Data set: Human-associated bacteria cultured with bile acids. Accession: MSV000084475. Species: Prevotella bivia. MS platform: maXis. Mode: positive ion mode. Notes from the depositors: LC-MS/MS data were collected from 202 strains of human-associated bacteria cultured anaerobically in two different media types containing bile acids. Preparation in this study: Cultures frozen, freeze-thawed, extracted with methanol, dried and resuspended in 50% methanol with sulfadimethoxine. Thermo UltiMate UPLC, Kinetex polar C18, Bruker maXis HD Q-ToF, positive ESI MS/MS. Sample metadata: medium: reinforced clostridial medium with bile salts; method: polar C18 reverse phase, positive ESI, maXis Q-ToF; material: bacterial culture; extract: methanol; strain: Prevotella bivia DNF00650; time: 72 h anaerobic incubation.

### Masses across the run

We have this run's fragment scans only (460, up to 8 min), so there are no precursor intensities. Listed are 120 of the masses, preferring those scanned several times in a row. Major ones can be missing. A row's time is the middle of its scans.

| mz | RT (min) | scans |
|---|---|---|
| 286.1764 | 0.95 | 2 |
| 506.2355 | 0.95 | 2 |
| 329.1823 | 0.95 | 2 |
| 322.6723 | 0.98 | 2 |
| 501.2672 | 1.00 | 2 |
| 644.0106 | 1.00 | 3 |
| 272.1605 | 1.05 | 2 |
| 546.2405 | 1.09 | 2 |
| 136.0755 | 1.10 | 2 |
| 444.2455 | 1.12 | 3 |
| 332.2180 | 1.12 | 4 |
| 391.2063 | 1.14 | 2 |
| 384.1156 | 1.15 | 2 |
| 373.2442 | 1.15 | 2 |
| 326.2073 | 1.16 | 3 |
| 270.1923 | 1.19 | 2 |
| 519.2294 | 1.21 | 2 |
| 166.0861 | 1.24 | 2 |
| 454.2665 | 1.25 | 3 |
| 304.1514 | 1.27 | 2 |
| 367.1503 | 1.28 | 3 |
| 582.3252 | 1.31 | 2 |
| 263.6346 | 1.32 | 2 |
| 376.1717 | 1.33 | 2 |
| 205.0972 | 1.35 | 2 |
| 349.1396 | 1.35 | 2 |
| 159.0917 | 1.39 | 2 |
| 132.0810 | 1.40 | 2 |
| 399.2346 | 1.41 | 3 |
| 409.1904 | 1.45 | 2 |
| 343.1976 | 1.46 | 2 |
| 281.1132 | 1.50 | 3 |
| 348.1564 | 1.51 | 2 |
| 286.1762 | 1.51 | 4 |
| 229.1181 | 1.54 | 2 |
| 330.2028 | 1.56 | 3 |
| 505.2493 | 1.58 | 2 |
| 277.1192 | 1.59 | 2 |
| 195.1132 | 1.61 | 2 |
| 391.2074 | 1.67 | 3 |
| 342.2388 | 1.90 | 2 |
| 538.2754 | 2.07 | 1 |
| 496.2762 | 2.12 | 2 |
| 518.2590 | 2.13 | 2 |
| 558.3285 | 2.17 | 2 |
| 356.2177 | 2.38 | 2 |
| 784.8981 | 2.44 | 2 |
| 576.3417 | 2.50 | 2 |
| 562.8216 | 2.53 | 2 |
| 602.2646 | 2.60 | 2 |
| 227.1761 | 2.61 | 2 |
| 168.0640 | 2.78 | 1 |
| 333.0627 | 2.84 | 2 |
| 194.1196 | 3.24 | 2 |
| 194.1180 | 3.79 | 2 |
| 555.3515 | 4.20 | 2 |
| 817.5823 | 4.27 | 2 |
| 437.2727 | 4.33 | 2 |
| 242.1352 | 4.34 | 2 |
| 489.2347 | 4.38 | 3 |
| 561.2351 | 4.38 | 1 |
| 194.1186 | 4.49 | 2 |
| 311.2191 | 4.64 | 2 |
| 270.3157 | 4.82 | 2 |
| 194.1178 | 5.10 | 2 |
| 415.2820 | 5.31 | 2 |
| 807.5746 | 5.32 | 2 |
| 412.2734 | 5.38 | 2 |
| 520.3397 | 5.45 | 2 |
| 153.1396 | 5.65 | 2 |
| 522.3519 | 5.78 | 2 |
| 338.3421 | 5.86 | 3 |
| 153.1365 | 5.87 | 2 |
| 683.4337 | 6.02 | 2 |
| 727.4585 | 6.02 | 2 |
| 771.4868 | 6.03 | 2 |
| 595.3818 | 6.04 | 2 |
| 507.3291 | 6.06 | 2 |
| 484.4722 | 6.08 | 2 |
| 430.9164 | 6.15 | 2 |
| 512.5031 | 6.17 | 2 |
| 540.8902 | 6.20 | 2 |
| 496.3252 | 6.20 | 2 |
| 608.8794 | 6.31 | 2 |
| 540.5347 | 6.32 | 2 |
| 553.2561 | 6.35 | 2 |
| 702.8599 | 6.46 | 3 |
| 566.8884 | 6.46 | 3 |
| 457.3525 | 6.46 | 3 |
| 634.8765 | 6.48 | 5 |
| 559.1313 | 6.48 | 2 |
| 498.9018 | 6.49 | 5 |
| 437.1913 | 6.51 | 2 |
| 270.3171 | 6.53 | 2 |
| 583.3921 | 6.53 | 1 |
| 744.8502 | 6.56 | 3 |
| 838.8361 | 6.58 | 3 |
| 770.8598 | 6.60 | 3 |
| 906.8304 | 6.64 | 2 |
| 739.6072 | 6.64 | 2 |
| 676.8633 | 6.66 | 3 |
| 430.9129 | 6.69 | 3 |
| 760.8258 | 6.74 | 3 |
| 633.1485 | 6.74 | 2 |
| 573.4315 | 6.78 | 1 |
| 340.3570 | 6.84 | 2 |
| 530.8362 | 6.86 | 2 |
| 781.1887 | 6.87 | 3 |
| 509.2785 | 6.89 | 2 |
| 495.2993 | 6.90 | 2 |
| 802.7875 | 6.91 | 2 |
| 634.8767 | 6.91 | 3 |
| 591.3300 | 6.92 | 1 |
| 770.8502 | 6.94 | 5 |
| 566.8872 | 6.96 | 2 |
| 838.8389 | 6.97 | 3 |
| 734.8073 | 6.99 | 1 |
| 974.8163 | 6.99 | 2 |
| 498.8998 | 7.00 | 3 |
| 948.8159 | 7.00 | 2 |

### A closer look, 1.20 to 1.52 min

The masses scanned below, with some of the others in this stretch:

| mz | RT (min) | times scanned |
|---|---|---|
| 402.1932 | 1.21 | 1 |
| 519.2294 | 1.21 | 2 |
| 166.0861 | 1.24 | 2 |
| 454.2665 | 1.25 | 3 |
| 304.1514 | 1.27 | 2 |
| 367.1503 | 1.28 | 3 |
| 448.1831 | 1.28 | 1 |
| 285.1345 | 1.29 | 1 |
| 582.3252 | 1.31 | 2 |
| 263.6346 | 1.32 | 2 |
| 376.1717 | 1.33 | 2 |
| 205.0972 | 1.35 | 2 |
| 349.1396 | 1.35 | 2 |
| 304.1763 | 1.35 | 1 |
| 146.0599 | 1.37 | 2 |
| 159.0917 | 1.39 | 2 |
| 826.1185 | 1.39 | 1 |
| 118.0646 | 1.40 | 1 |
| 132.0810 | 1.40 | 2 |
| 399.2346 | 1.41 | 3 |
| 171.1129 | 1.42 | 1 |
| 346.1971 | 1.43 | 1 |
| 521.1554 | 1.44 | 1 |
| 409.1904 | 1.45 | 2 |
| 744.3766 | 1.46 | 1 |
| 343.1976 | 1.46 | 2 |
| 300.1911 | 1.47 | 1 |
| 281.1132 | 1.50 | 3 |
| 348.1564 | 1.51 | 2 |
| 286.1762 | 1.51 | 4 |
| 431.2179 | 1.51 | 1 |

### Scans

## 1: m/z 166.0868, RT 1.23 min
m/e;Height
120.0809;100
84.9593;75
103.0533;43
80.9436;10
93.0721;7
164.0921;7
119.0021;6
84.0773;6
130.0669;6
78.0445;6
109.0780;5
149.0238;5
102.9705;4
Likely Phenylalanine, NC(Cc1ccccc1)C(=O)O (C9H11NO2, [M+H]+). A better scan would help confirm this. Confidence 0.86.
Possible structures for C9H11NO2 [M+H]+ (probability): 0.86 Phenylalanine, NC(Cc1ccccc1)C(=O)O | 0.14 other
Peak formulas, by exact mass: 103.0533 C8H7+ (CH5NO2 lost) | 120.0809 C8H10N+ phenylalanine immonium

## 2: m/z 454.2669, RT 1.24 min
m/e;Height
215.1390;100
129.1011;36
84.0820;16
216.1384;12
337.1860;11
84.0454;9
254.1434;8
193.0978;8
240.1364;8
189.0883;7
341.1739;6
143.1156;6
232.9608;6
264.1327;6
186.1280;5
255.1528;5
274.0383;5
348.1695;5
Ion C21H36N5O6+, likely [M+H]+ of C21H35N5O6; structure open. Confidence 0.88. Likely class: Polypeptides. A better scan would help confirm this.
Possible structures for C21H35N5O6 [M+H]+ (probability): 0.18 CC(C)C(NC(=O)C1CCCN1C(=O)C(CCCCN)NC(=O)C1CCC(=O)N1)C(=O)O (in silico) | 0.82 other
Peak formulas, by exact mass: 186.1280 C13H16N+ | 193.0978 C10H13N2O2+ | 215.1390 C10H19N2O3+ | 216.1384 C14H18NO+ | 264.1327 C13H18N3O3+ | 337.1860 C16H25N4O4+

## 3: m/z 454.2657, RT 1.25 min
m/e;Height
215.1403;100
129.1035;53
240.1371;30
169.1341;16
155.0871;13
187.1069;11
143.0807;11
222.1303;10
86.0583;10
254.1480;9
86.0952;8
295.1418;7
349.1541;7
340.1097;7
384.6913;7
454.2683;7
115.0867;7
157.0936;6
Ion C21H36N5O6+, likely [M+H]+ of C21H35N5O6; structure open. A better scan would help confirm this. Confidence 0.90.
Possible structures for C21H35N5O6 [M+H]+ (probability): 0.18 CC(C)C(NC(=O)C1CCCN1C(=O)C(CCCCN)NC(=O)C1CCC(=O)N1)C(=O)O (in silico) | 0.82 other
Peak formulas, by exact mass: 115.0867 C5H11N2O+ | 143.0807 C6H11N2O2+ | 169.1341 C9H17N2O+ | 187.1069 C8H15N2O3+ | 215.1403 C10H19N2O3+ | 454.2683 precursor

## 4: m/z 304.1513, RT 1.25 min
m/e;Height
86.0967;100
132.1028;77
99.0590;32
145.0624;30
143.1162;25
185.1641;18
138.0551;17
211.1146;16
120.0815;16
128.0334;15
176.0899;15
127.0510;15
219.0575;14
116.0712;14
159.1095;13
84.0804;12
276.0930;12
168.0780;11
Small ions: 138.0551 C7H8NO2+, 132.1028 C6H14NO2+, 128.0334 C5H6NO3+, 120.0815 C8H10N+, 116.0712 C5H10NO2+, 86.0967 C5H12N+, 84.0804 C5H10N+. Possible markers: 120.0815 (phenylalanine immonium), 86.0967 (leucine or isoleucine immonium).

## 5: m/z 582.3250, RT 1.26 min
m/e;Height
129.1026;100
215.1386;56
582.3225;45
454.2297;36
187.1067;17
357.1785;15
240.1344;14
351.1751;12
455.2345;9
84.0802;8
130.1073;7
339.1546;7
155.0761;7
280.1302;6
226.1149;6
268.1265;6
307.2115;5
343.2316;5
Ion C26H44N7O8+, likely [M+H]+ of C26H43N7O8; structure open. Confidence 0.79.
Possible structures for C26H43N7O8 [M+H]+ (probability): 0.14 CC(C)C(NC(=O)C1CCCN1C(=O)C(CCCCN)NC(=O)C(CCC(N)=O)NC(=O)C1CCC(=O)N1)C(=O)O (in silico) | 0.86 other
Peak formulas, by exact mass: 84.0802 C5H10N+ | 129.1026 C6H13N2O+ | 215.1386 C10H19N2O3+ | 226.1149 C5H16N5O5+ | 240.1344 C11H18N3O3+ | 339.1546 C16H23N2O6+ | 343.2316 C11H31N6O6+ | 351.1751 C14H27N2O8+ | 454.2297 C20H32N5O7+ | 582.3225 precursor

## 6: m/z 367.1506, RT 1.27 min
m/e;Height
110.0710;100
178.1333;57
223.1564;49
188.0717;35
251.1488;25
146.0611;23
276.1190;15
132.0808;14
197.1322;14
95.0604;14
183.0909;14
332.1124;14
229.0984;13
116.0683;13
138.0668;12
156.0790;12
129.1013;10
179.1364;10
Composition C17H23N2O7+; not identified further.

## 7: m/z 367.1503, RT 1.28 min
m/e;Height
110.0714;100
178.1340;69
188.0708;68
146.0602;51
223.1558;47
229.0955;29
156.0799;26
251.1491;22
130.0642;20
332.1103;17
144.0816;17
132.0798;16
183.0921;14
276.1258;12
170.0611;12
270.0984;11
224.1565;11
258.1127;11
Composition C17H23N2O7+; not identified further. Confidence 0.98.
Peak formulas, by exact mass: 130.0642 C9H8N+ | 132.0798 C9H10N+ | 144.0816 C10H10N+ | 146.0602 C9H8NO+ | 156.0799 C11H10N+ | 183.0921 C12H11N2+ | 188.0708 C11H10NO2+ | 223.1558 C13H21NO2+• | 229.0955 C10H15NO5+• | 258.1127 C15H16NO3+ | 270.0984 C12H16NO6+ (C5H7NO lost)

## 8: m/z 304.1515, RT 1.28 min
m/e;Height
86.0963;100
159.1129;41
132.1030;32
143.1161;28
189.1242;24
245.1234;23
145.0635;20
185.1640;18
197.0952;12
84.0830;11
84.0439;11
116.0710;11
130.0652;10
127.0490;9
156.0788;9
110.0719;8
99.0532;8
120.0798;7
Best ion formula, uncertain: C12H22N3O6+. Confidence 0.56.
Possible structures for C12H21N3O6 [M+H]+ (probability): 0.06 Gly-Asp-Leu, CC(C)CC(NC(=O)C(CC(=O)O)NC(=O)CN)C(=O)O | 0.06 Asp-Gly-Leu, CC(C)CC(NC(=O)CNC(=O)C(N)CC(=O)O)C(=O)O | 0.04 Asp-Gly-Ile, CCC(C)C(NC(=O)CNC(=O)C(N)CC(=O)O)C(=O)O | 0.84 other
Peak formulas, by exact mass: 84.0439 C4H6NO+ | 86.0963 C5H12N+ | 110.0719 C5H8N3+ | 116.0710 C5H10NO2+ | 120.0798 C8H10N+ | 130.0652 C9H8N+ | 145.0635 C8H7N3+• | 159.1129 C7H15N2O2+ | 185.1640 C10H21N2O+ | 189.1242 C8H17N2O3+

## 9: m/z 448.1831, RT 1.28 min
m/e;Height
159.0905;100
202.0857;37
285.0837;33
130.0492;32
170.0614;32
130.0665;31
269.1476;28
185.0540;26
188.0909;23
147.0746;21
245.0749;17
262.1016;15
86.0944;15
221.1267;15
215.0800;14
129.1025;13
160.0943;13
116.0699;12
Best ion formula, uncertain: C20H26N5O7+. Confidence 0.58.
Possible structures for C20H25N5O7 [M+H]+ (probability): 0.32 NC(=O)CCC(NC(=O)C(CC(=O)O)NC(=O)C(N)Cc1c[nH]c2ccccc12)C(=O)O | 0.03 NC(=O)CCC(NC(=O)C(Cc1c[nH]c2ccccc12)NC(=O)C(N)CC(=O)O)C(=O)O | 0.65 other
Peak formulas, by exact mass: 116.0699 C5H10NO2+ | 129.1025 C6H13N2O+ | 130.0492 C5H8NO3+ | 188.0909 C8H14NO4+ | 202.0857 C12H12NO2+ | 245.0749 C7H11N5O5+• | 285.0837 C10H13N4O6+

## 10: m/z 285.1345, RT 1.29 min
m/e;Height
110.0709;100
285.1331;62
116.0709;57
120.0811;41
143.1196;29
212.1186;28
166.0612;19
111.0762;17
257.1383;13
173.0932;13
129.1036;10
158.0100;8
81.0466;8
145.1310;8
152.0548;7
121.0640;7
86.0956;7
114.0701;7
Losses from the precursor: CO to 257.1383. Small ions: 120.0811 C8H10N+, 116.0709 C5H10NO2+, 110.0709 C5H8N3+, 86.0956 C5H12N+. Possible markers: 120.0811 (phenylalanine immonium), 110.0709 (histidine immonium). Ranked ion formulas (unconfirmed): C15H17N4O2+ 0.29.

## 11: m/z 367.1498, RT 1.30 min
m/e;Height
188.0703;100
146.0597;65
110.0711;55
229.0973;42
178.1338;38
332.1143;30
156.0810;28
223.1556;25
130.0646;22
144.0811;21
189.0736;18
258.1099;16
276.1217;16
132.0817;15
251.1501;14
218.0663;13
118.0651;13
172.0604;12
[M+H]+ of C17H22N2O7; best candidate, uncertain: 1-beta-D-Glucopyranosyl-L-tryptophan, NC(Cc1cn(C2OC(CO)C(O)C(O)C2O)c2ccccc12)C(=O)O. Confidence 0.68.
Possible structures for C17H22N2O7 [M+H]+ (probability): 0.68 1-beta-D-Glucopyranosyl-L-tryptophan, NC(Cc1cn(C2OC(CO)C(O)C(O)C2O)c2ccccc12)C(=O)O | 0.09 Tryptophan 2-C-mannoside, NC(Cc1c(C2OC(CO)C(O)C(O)C2O)[nH]c2ccccc12)C(=O)O | 0.23 other
Peak formulas, by exact mass: 118.0651 C8H8N+ | 130.0646 C9H8N+ | 132.0817 C9H10N+ | 144.0811 C10H10N+ | 146.0597 C9H8NO+ | 156.0810 C11H10N+ | 172.0604 C7H10NO4+ | 188.0703 C11H10NO2+ | 218.0663 C8H12NO6+ | 223.1556 C13H21NO2+• | 229.0973 C13H13N2O2+ | 258.1099 C12H18O6+• | 276.1217 C15H18NO4+ (C2H5NO3 lost) | 332.1143 C17H18NO6+ (H2O + NH3 lost)

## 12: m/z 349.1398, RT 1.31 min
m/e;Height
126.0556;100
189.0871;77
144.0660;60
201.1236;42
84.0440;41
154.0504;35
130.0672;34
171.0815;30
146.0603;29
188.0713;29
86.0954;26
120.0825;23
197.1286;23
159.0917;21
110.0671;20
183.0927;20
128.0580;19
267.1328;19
Best ion formula, uncertain: C17H21N2O6+. Confidence 0.57.
Peak formulas, by exact mass: 84.0440 C4H6NO+ | 86.0954 C5H12N+ | 126.0556 C6H8NO2+ | 144.0660 C6H10NO3+ | 146.0603 C9H8NO+ | 154.0504 C7H8NO3+ | 159.0917 C10H11N2+ | 183.0927 C12H11N2+ | 188.0713 C11H10NO2+ | 189.0871 C7H13N2O4+ | 197.1286 C10H17N2O2+ | 201.1236 C9H17N2O3+ | 267.1328 C13H19N2O4+ (C4H2O2 lost)

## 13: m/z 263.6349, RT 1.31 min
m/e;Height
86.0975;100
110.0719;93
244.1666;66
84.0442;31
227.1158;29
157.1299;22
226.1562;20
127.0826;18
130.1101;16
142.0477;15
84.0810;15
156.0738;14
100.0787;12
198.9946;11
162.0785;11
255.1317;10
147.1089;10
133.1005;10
Unassigned.

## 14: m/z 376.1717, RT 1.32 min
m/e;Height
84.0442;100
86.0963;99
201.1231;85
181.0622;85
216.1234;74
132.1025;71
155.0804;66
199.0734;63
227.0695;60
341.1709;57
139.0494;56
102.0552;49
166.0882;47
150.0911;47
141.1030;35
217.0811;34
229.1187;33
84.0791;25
[M+H]+ of C15H25N3O8; a weak lead is Glu-Asp-Ile, CCC(C)C(NC(=O)C(CC(=O)O)NC(=O)C(N)CCC(=O)O)C(=O)O or something close to it. Confidence 0.51. Likely class: Polypeptides. A better scan would help confirm this.
Possible structures for C15H25N3O8 [M+H]+ (probability): 0.25 Glu-Asp-Ile, CCC(C)C(NC(=O)C(CC(=O)O)NC(=O)C(N)CCC(=O)O)C(=O)O | 0.04 Glu-Asp-Leu, CC(C)CC(NC(=O)C(CC(=O)O)NC(=O)C(N)CCC(=O)O)C(=O)O | 0.71 other
Peak formulas, by exact mass: 84.0442 C4H6NO+ | 86.0963 C5H12N+ | 102.0552 C4H8NO2+ | 132.1025 C6H14NO2+ | 139.0494 C6H7N2O2+ | 141.1030 C7H13N2O+ | 150.0911 C9H12NO+ | 199.0734 C11H9N3O+• | 201.1231 C9H17N2O3+ | 216.1234 C10H18NO4+ | 217.0811 C8H13N2O5+ | 227.0695 C14H11O3+ | 229.1187 C10H17N2O4+

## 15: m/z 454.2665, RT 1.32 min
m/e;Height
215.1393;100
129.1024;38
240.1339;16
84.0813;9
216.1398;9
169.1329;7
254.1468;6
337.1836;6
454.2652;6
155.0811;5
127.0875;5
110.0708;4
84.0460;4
Ion C21H36N5O6+, likely [M+H]+ of C21H35N5O6; structure open. Confidence 0.95. Likely class: Polypeptides.
Possible structures for C21H35N5O6 [M+H]+ (probability): 0.22 CC(C)C(NC(=O)C1CCCN1C(=O)C(CCCCN)NC(=O)C1CCC(=O)N1)C(=O)O (in silico) | 0.78 other
Peak formulas, by exact mass: 84.0813 C5H10N+ | 110.0708 C5H8N3+ | 127.0875 C6H11N2O+ | 129.1024 C6H13N2O+ | 155.0811 C7H11N2O2+ | 169.1329 C9H17N2O+ | 215.1393 C10H19N2O3+ | 240.1339 C11H18N3O3+ | 254.1468 C7H20N5O5+ | 454.2652 precursor

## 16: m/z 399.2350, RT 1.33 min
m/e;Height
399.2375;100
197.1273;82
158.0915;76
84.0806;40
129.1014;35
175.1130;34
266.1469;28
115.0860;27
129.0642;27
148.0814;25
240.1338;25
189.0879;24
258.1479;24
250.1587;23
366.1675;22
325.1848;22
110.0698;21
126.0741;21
[M+H]+ of C17H30N6O5; a weak lead is Pyroglutamylisoleucylarginine, CCC(C)C(NC(=O)C1CCC(=O)N1)C(=O)NC(CCCN=C(N)N)C(=O)O or something close to it. A better scan would help confirm this. Confidence 0.51.
Possible structures for C17H30N6O5 [M+H]+ (probability): 0.09 Pyroglutamylisoleucylarginine, CCC(C)C(NC(=O)C1CCC(=O)N1)C(=O)NC(CCCN=C(N)N)C(=O)O | 0.07 CC(C)CC(NC(=O)C1CCC(=O)N1)C(=O)NC(CCCN=C(N)N)C(=O)O | 0.84 other
Peak formulas, by exact mass: 84.0806 C5H10N+ | 115.0860 C5H11N2O+ | 129.1014 C6H13N2O+ | 158.0915 C6H12N3O2+ | 240.1338 C11H18N3O3+ | 266.1469 C8H20N5O5+ | 399.2375 precursor

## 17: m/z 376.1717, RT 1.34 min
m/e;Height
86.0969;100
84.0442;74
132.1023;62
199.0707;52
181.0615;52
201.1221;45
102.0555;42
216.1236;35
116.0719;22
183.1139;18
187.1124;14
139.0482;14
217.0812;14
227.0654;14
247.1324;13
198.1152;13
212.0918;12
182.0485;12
[M+H]+ of C15H25N3O8; a weak lead is Glu-Asp-Ile, CCC(C)C(NC(=O)C(CC(=O)O)NC(=O)C(N)CCC(=O)O)C(=O)O or something close to it. Confidence 0.51.
Possible structures for C15H25N3O8 [M+H]+ (probability): 0.28 Glu-Asp-Ile, CCC(C)C(NC(=O)C(CC(=O)O)NC(=O)C(N)CCC(=O)O)C(=O)O | 0.05 Glu-Asp-Leu, CC(C)CC(NC(=O)C(CC(=O)O)NC(=O)C(N)CCC(=O)O)C(=O)O | 0.67 other
Peak formulas, by exact mass: 84.0442 C4H6NO+ | 86.0969 C5H12N+ | 102.0555 C4H8NO2+ | 132.1023 C6H14NO2+ | 181.0615 C8H9N2O3+ | 182.0485 C11H6N2O+• | 183.1139 C9H15N2O2+ | 187.1124 C13H15O+ | 198.1152 C13H14N2+• | 199.0707 C8H11N2O4+ | 201.1221 C9H17N2O3+ | 212.0918 C10H14NO4+ | 216.1236 C10H18NO4+ | 217.0812 C8H13N2O5+ | 227.0654 C9H11N2O5+ | 247.1324 C13H17N3O2+•

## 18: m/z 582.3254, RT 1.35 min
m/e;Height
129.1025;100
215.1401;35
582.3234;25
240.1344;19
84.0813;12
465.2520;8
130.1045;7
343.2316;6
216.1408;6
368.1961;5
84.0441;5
Ion C26H44N7O8+, likely [M+H]+ of C26H43N7O8; structure open. Confidence 0.98. Likely class: Polypeptides.
Peak formulas, by exact mass: 84.0441 C4H6NO+ | 84.0813 C5H10N+ | 129.1025 C6H13N2O+ | 215.1401 C10H19N2O3+ | 240.1344 C11H18N3O3+ | 343.2316 C11H31N6O6+ | 582.3234 precursor

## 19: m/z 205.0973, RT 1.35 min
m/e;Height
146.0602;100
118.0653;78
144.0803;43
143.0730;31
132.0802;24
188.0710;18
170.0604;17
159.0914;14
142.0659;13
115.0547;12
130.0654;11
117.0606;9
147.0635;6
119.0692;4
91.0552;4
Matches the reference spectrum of Tryptophan. Formula C11H12N2O2, ion [M+H]+, structure c1(CC(N)C(=O)O)c[nH]c2ccccc12.
Peak formulas, by exact mass: 91.0552 C7H7+ | 115.0547 C9H7+ (C2H6N2O2 lost) | 118.0653 C8H8N+ (*c1c[nH]c2ccccc12) | 130.0654 C9H8N+ indolylmethyl (quinolinium) | 132.0802 C9H10N+ (*Cc1c[nH]c2ccccc12) | 142.0659 C10H8N+ (CH5NO2 lost) | 143.0730 C10H9N+• | 144.0803 C10H10N+ (CH3NO2 lost) | 146.0602 C9H8NO+ (C2H5NO lost) | 159.0914 C10H11N2+ tryptophan immonium | 170.0604 C11H8NO+ (H2O + NH3 lost) | 188.0710 C11H10NO2+ (NH3 lost)

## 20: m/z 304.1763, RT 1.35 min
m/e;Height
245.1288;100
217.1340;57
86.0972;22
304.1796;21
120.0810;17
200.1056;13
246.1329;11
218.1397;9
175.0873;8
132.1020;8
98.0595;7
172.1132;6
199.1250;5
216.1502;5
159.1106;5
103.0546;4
[M+H]+ of C15H21N5O2; probably N=C(N)NCCCC1NC(=O)C(Cc2ccccc2)NC1=O or a near isomer. Confidence 0.73.
Peak formulas, by exact mass: 86.0972 C5H12N+ | 98.0595 C5H8NO+ | 103.0546 C8H7+ | 120.0810 C8H10N+ | 132.1020 C6H14NO2+ | 175.0873 C10H11N2O+ | 200.1056 C11H12N4+• | 216.1502 C13H18N3+ (C2H4N2O2 lost) | 217.1340 C13H17N2O+ (C2H5N3O lost) | 245.1288 C14H17N2O2+ (CH5N3 lost) | 304.1796 precursor

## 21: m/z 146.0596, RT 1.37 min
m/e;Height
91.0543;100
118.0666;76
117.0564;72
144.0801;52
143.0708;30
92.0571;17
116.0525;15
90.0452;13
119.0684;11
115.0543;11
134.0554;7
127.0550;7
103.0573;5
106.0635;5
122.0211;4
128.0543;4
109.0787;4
Composition C9H8NO+; not identified further. May be an in-source fragment.

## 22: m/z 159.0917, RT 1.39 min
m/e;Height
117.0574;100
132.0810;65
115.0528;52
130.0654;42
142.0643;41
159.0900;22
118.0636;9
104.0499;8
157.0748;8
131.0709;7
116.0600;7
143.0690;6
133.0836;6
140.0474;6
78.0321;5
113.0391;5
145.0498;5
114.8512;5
Ion C10H11N2+, likely [M+H]+ of C10H10N2; structure open. Confidence 0.92. Likely class: Indoles and derivatives.
Possible structures for C10H10N2 [M+H]+ (probability): 0.39 1,2,3,4-tetrahydropyrrolo[2,3-b]indole, c1ccc2c3c([nH]c2c1)NCC3 | 0.10 3-(aziridin-2-yl)-1H-indole, c1ccc2c(C3CN3)c[nH]c2c1 | 0.06 2-(1H-indol-3-yl)ethanimine, N=CCc1c[nH]c2ccccc12 | 0.45 other
Peak formulas, by exact mass: 104.0499 C7H6N+ (C3H5N lost) | 113.0391 C9H5+ (CH6N2 lost) | 117.0574 C8H7N+• | 130.0654 C9H8N+ (CH3N lost) | 132.0810 C9H10N+ (HCN lost) | 142.0643 C10H8N+ (NH3 lost) | 159.0900 precursor

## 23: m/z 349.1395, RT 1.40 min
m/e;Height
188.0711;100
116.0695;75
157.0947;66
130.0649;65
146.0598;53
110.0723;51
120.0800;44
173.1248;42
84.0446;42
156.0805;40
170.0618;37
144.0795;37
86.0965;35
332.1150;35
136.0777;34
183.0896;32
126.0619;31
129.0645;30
Best ion formula, uncertain: C17H21N2O6+.

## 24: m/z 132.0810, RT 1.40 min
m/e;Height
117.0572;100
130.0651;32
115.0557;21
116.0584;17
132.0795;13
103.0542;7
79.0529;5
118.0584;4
Composition C9H10N+; not identified further. May be an in-source fragment. Confidence 0.98.
Peak formulas, by exact mass: 103.0542 C8H7+ (CH3N lost) | 117.0572 C8H7N+• | 132.0795 precursor

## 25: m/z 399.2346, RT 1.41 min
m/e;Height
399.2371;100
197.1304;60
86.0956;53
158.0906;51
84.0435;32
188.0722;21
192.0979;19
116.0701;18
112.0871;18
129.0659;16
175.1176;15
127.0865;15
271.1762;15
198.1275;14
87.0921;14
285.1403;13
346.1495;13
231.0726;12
Best ion formula, uncertain: C17H31N6O5+. Confidence 0.77.
Peak formulas, by exact mass: 84.0435 C4H6NO+ | 86.0956 C5H12N+ | 87.0921 C4H11N2+ | 112.0871 C5H10N3+ | 116.0701 C5H10NO2+ | 127.0865 C6H11N2O+ | 129.0659 C5H9N2O2+ | 192.0979 C6H14N3O4+ | 198.1275 C14H16N+ | 231.0726 C7H11N4O5+ | 271.1762 C12H23N4O3+ | 399.2371 precursor

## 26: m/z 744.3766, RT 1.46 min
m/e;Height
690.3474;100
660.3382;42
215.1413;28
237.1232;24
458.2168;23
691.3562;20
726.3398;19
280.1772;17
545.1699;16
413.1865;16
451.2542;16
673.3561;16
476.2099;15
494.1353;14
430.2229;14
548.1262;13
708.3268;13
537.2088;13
Losses from the precursor: 3 H2O to 690.3474.

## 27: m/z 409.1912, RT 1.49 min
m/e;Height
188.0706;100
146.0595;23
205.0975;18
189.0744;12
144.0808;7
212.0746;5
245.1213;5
Small ions: 144.0808 C10H10N+.

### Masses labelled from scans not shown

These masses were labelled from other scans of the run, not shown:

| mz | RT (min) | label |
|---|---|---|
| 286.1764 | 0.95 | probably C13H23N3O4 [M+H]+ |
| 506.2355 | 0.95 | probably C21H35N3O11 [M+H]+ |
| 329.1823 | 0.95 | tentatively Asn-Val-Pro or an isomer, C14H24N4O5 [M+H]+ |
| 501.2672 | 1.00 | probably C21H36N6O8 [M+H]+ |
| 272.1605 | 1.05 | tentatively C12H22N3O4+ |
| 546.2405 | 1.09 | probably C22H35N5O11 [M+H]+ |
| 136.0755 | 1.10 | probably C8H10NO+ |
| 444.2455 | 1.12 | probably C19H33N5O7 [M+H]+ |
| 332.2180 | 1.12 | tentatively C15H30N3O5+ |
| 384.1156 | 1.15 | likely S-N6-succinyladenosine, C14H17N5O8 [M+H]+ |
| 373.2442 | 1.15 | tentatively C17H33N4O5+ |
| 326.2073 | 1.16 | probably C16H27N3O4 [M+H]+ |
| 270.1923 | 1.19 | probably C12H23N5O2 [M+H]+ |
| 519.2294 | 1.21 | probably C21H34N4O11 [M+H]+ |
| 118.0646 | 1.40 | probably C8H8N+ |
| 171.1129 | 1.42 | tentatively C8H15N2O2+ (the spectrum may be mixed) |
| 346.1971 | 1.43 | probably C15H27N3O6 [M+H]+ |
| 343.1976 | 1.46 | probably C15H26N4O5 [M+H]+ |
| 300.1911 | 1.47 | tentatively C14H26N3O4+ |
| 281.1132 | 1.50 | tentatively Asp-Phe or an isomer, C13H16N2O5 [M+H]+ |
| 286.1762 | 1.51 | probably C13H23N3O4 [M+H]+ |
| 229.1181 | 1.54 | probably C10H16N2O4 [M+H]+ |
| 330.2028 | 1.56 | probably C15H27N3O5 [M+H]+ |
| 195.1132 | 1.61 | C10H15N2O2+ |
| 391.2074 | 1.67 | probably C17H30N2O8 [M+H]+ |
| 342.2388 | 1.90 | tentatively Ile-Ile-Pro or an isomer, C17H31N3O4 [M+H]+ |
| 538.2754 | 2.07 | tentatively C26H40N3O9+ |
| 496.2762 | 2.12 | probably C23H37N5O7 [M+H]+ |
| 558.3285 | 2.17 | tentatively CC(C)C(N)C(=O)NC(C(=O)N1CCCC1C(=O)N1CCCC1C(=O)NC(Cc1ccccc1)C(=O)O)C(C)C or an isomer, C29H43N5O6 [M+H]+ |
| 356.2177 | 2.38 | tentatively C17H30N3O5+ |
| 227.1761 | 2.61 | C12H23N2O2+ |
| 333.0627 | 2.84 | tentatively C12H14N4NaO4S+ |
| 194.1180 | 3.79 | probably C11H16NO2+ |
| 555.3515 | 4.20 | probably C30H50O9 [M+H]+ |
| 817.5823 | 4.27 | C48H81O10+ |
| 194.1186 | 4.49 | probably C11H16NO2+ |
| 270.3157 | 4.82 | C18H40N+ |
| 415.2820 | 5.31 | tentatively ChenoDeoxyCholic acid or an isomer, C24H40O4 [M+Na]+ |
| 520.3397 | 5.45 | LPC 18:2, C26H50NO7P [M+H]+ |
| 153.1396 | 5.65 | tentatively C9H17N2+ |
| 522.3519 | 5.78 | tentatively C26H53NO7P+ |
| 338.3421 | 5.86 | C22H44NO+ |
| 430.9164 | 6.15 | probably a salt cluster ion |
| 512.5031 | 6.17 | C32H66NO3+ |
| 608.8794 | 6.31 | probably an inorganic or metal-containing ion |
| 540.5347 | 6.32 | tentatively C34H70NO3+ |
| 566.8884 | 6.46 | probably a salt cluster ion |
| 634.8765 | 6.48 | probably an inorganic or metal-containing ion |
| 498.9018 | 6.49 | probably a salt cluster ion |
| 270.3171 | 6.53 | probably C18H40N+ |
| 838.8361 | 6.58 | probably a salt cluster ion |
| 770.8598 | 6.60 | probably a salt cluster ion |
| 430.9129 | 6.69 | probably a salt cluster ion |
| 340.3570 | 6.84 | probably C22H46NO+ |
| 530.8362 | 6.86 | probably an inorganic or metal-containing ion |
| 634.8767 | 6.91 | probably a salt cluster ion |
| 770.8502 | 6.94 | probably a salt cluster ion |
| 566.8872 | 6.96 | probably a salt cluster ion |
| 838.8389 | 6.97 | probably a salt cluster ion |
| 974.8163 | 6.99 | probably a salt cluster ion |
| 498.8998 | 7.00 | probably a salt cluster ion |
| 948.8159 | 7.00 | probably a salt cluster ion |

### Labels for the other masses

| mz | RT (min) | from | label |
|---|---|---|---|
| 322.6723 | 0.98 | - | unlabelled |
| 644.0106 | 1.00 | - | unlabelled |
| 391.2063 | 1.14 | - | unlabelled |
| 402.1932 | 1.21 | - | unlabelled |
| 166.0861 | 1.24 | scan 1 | likely Phenylalanine, C9H11NO2 [M+H]+ |
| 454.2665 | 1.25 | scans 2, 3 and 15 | probably C21H35N5O6 [M+H]+ |
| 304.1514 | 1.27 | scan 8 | tentatively C12H22N3O6+ |
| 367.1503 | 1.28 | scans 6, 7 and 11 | tentatively 1-beta-D-Glucopyranosyl-L-tryptophan, C17H22N2O7 [M+H]+ |
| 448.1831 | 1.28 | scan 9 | tentatively C20H26N5O7+ |
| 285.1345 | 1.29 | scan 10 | unlabelled |
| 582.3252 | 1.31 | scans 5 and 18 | probably C26H43N7O8 [M+H]+ |
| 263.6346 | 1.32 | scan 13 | unlabelled |
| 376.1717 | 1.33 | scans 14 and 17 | tentatively Glu-Asp-Ile or an isomer, C15H25N3O8 [M+H]+ |
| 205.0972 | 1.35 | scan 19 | putatively Tryptophan, C11H12N2O2 [M+H]+ |
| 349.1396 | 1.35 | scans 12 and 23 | tentatively C17H21N2O6+ |
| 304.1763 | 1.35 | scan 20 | likely N=C(N)NCCCC1NC(=O)C(Cc2ccccc2)NC1=O or an isomer, C15H21N5O2 [M+H]+ |
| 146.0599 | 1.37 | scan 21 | probably C9H8NO+ |
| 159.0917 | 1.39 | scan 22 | probably C10H10N2 [M+H]+ |
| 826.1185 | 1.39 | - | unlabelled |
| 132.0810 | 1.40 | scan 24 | probably C9H10N+ |
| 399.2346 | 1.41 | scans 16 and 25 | tentatively Pyroglutamylisoleucylarginine or an isomer, C17H30N6O5 [M+H]+ |
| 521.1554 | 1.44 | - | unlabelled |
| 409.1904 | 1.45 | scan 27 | unlabelled |
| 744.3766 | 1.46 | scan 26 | unlabelled |
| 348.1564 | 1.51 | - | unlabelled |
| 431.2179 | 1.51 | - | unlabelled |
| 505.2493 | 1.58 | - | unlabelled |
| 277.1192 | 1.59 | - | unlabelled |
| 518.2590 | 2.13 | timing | probably [M+Na]+ of the molecule that gives 496.2762 (C23H37N5O7) |
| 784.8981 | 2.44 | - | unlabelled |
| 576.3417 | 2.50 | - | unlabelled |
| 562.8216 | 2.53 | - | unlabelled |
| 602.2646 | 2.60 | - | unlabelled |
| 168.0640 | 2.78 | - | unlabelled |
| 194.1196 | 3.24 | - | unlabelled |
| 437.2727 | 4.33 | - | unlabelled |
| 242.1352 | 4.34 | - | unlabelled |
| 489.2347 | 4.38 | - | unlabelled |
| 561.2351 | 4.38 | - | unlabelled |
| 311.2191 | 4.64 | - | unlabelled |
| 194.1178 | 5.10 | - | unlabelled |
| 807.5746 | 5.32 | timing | probably [2M+Na]+ of the molecule that gives 415.2820 (tentatively ChenoDeoxyCholic acid or an isomer) |
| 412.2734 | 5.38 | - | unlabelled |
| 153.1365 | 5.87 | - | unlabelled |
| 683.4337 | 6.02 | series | likely a PEG-type polymer or detergent, one of a series with steps of C2H4O |
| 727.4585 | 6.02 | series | likely a PEG-type polymer or detergent, one of a series with steps of C2H4O |
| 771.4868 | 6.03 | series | likely a PEG-type polymer or detergent, one of a series with steps of C2H4O |
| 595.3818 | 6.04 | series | likely a PEG-type polymer or detergent, one of a series with steps of C2H4O |
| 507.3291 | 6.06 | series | likely a PEG-type polymer or detergent, one of a series with steps of C2H4O |
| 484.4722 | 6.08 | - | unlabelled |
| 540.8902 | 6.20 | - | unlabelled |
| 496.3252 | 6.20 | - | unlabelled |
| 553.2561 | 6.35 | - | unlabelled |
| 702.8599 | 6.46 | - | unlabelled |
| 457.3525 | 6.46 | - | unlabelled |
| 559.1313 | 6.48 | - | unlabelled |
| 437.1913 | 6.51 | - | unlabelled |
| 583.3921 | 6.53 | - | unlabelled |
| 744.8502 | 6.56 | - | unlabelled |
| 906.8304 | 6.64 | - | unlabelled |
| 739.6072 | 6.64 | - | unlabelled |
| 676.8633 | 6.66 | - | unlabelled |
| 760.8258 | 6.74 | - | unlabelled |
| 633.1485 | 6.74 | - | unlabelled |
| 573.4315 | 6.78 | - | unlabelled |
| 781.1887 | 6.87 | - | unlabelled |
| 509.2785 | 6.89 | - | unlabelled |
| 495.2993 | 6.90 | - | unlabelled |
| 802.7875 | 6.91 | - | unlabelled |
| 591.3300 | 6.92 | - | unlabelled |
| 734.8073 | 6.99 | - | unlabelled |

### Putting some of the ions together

- At 2.12 min, 2 masses probably come from one molecule, C23H37N5O7: 496.2762 [M+H]+ and 518.2590 [M+Na]+.
- At 5.31 min, 2 masses probably come from one molecule, tentatively ChenoDeoxyCholic acid or an isomer (C24H40O4): 415.2820 [M+Na]+ and 807.5746 [2M+Na]+.